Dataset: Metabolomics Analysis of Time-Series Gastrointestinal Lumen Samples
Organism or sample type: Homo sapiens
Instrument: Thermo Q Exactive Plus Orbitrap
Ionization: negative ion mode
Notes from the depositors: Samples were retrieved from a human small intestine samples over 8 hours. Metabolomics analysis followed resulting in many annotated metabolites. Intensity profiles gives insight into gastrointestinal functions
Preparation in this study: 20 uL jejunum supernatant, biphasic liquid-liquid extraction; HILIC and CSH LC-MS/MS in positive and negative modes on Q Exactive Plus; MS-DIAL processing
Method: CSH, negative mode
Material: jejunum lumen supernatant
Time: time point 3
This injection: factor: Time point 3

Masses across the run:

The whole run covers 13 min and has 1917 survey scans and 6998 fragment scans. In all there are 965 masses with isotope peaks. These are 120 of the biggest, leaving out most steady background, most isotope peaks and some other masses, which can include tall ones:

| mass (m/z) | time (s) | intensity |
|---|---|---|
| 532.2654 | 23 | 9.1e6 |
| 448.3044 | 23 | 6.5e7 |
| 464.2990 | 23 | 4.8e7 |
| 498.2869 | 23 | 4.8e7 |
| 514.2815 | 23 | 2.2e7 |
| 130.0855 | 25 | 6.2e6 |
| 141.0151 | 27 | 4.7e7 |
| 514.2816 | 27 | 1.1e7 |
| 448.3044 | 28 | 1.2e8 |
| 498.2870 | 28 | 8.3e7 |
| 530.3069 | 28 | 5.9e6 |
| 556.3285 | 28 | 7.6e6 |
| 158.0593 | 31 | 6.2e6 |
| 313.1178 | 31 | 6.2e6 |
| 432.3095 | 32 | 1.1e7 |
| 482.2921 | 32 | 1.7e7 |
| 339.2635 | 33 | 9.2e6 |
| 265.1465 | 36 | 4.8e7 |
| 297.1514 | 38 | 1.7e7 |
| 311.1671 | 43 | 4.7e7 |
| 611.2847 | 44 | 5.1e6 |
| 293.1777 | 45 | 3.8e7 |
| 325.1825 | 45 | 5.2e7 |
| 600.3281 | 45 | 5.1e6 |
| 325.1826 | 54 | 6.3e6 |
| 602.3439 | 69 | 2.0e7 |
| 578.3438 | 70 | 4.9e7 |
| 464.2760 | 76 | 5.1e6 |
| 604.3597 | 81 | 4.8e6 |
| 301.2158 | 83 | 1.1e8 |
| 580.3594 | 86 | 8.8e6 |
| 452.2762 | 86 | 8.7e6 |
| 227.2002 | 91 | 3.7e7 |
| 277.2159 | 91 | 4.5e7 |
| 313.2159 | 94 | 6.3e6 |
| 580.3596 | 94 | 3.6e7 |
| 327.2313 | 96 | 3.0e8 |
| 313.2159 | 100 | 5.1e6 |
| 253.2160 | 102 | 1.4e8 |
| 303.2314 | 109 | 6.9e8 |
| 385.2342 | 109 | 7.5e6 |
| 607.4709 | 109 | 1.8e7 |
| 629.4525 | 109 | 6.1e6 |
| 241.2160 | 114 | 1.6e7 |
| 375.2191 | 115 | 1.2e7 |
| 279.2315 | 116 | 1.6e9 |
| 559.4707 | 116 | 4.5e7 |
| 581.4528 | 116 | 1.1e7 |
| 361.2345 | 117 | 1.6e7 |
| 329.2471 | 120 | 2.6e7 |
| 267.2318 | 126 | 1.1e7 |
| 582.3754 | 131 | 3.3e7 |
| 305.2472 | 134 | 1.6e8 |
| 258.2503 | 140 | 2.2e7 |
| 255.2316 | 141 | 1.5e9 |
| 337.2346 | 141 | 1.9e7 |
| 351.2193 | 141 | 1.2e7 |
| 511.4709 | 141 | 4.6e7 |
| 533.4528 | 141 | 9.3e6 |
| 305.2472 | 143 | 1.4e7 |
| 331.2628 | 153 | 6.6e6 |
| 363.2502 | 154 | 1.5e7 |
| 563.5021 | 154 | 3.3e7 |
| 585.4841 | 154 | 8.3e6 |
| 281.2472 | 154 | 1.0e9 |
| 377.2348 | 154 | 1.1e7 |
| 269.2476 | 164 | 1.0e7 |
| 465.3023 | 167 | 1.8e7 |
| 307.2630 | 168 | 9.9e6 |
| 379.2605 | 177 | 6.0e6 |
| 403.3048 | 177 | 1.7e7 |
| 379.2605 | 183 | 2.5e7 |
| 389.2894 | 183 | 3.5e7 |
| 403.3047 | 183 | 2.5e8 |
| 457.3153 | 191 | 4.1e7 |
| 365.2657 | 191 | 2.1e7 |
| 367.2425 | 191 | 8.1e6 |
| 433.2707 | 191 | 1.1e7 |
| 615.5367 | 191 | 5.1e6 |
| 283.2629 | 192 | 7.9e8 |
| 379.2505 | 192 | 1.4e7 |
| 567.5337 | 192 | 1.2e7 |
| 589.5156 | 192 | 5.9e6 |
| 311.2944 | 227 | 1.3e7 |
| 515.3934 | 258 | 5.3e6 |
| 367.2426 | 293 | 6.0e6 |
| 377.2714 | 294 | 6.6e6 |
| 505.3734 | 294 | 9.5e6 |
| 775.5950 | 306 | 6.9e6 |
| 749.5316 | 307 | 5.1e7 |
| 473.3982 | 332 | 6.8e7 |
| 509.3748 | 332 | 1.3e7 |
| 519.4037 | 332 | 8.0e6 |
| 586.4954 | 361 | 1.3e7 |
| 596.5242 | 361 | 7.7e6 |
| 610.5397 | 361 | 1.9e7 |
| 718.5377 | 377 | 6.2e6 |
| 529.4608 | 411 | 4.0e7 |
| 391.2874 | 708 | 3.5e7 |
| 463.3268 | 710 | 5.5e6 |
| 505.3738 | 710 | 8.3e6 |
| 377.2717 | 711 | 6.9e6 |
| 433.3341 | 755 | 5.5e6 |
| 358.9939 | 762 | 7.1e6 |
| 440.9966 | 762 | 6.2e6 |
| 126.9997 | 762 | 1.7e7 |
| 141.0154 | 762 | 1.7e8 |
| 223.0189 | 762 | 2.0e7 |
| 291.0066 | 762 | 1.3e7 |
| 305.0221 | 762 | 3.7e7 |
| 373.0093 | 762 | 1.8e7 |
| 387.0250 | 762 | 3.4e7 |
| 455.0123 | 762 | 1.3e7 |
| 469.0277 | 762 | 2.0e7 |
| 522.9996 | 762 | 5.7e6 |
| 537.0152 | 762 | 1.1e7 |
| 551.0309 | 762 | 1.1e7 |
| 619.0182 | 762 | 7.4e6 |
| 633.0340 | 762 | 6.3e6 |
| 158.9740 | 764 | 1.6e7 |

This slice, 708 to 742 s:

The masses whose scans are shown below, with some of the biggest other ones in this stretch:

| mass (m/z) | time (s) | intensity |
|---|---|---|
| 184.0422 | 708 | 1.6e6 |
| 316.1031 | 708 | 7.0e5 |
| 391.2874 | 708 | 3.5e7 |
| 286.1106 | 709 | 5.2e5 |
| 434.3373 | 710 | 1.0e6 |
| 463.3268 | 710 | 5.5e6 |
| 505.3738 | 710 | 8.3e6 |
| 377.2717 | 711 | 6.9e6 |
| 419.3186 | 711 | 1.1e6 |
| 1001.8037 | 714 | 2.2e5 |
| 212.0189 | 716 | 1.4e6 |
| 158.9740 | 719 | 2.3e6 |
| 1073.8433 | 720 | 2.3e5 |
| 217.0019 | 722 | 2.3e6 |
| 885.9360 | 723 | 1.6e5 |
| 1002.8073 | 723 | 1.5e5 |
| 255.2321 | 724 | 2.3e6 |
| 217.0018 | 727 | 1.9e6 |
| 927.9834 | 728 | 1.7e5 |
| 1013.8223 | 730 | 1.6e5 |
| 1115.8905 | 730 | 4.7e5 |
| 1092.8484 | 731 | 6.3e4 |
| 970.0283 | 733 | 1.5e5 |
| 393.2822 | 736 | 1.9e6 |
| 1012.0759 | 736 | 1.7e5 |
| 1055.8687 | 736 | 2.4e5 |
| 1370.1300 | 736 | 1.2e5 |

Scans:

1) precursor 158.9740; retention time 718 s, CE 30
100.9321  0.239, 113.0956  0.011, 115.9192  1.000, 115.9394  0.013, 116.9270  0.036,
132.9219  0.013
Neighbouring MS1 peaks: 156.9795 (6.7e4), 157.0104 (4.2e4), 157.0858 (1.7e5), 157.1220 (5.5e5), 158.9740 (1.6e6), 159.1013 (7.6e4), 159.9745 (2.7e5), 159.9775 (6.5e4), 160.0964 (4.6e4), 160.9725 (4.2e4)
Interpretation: Reads as inorganic or metal-containing ion.

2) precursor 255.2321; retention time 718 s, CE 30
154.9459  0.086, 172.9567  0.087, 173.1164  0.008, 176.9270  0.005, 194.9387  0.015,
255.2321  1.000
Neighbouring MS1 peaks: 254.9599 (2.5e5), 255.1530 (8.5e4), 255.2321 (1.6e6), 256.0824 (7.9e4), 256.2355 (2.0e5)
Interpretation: Ion formula probably C16H31O2-.

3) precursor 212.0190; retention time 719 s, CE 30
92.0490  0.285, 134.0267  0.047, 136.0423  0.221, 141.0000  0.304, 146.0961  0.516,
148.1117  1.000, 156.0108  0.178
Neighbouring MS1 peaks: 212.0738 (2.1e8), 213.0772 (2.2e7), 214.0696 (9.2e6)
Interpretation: Unknown. The spectrum may be mixed.

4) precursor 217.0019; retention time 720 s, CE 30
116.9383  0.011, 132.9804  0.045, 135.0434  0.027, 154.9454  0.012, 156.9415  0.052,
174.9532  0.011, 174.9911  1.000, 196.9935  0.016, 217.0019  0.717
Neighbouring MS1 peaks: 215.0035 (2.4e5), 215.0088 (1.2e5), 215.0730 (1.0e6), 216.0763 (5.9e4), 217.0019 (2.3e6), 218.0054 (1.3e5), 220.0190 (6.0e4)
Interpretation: Neutral losses: C2H2O to 174.9911. Formula candidates: C6H6N2O5P- 0.14.

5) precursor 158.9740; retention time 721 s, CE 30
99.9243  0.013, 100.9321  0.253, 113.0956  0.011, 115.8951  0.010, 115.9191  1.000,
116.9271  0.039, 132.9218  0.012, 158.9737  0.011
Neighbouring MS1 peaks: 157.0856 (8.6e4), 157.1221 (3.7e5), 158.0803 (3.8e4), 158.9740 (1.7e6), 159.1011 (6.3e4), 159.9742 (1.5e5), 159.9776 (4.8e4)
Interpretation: Reads as inorganic or metal-containing ion.

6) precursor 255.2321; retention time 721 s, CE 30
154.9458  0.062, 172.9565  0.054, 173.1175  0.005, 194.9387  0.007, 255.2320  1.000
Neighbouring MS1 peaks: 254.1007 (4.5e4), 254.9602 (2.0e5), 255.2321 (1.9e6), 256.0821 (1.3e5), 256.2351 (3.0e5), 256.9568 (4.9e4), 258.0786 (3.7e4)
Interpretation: Ion formula probably C16H31O2-.

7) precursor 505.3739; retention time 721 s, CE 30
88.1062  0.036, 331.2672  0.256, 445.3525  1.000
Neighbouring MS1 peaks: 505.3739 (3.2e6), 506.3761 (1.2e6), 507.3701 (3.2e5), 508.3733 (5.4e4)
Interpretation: Ion formula probably C27H53O8-.
Peak formulas, by exact mass:
  m/z 445.3525 C25H49O6- (loss of C2H4O2)

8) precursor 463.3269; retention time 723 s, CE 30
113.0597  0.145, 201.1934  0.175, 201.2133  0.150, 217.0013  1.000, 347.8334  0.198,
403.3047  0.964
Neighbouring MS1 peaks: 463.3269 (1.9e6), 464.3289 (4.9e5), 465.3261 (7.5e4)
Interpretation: Ion formula probably C24H47O8-. A better scan would help confirm this. Much of the strong signal is not assigned to this ion.

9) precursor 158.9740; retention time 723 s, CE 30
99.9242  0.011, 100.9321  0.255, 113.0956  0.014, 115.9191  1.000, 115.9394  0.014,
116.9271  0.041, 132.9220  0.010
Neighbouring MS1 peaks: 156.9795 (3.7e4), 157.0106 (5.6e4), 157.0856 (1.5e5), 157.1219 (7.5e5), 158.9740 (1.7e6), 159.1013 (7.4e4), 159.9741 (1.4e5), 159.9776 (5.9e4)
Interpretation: Reads as inorganic or metal-containing ion.

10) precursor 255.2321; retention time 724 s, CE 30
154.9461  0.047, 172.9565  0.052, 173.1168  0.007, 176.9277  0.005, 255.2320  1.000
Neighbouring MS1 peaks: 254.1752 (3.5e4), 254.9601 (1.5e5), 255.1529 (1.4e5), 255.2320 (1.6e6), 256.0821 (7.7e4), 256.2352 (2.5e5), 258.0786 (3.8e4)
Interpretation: Ion formula probably C16H31O2-.

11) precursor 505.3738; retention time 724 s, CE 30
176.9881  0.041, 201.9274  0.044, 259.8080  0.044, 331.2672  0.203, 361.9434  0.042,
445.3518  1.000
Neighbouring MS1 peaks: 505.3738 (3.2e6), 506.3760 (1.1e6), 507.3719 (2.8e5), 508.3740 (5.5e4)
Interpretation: Ion formula probably C27H53O8-.
Peak formulas, by exact mass:
  m/z 445.3518 C25H49O6- (loss of C2H4O2)

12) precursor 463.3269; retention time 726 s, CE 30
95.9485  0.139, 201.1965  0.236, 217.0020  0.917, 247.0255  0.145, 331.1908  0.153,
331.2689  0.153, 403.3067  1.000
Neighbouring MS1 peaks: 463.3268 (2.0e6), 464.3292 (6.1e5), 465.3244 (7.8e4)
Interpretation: Ion formula probably C24H47O8-. A better scan would help confirm this. Much of the strong signal is not assigned to this ion.

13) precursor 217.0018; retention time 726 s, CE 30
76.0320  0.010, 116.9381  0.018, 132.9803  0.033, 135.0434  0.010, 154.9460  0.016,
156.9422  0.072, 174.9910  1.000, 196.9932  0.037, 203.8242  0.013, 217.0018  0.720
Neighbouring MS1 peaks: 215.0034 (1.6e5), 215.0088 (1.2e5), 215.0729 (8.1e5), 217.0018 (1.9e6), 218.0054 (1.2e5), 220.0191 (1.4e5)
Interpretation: Neutral losses: C2H2O to 174.9910. Formula candidates: C7H6ClN2O4- 0.19.

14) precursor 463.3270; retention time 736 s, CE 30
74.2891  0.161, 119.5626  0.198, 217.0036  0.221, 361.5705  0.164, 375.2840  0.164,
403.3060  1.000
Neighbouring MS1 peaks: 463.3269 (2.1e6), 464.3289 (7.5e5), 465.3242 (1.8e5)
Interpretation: Ion formula probably C24H47O8-.
Peak formulas, by exact mass:
  m/z 403.3060 C22H43O6- (loss of C2H4O2)
Candidates for C22H44O6 [M+CH3COO]-, with the chance of each:
  2-hexadecoxy-6-(hydroxymethyl)oxane-3,4,5-triol, CCCCCCCCCCCCCCCCOC1OC(CO)C(O)C(O)C1O (0.24)
  other (0.76)

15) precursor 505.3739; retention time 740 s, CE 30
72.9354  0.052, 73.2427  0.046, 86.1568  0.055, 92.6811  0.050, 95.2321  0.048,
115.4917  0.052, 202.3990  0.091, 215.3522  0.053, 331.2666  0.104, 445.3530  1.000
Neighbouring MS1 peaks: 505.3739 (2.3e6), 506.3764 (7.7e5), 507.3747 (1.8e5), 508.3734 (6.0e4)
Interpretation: Ion formula probably C27H53O8-.
Peak formulas, by exact mass:
  m/z 445.3530 C25H49O6- (loss of C2H4O2)

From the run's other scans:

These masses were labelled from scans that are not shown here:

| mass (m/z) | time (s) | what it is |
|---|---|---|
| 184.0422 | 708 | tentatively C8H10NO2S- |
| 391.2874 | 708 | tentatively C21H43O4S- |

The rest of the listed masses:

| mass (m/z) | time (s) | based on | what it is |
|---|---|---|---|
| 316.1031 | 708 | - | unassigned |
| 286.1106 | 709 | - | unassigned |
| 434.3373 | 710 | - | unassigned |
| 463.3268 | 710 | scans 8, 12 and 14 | tentatively C24H47O8- (the spectrum may be mixed) |
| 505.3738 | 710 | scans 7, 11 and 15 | tentatively C27H53O8- |
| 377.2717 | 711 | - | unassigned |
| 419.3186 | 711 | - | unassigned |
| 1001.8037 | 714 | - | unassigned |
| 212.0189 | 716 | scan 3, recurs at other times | unassigned (perhaps background, or a peak's tail) |
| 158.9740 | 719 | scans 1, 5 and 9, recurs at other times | probably an inorganic or metal-containing ion (perhaps background, or a peak's tail) |
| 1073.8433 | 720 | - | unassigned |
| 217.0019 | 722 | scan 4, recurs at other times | unassigned (perhaps background, or a peak's tail) |
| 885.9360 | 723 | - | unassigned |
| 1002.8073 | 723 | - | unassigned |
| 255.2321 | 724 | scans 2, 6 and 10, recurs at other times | tentatively C16H31O2- (perhaps background, or a peak's tail) |
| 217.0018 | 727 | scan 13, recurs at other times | unassigned (perhaps background, or a peak's tail) |
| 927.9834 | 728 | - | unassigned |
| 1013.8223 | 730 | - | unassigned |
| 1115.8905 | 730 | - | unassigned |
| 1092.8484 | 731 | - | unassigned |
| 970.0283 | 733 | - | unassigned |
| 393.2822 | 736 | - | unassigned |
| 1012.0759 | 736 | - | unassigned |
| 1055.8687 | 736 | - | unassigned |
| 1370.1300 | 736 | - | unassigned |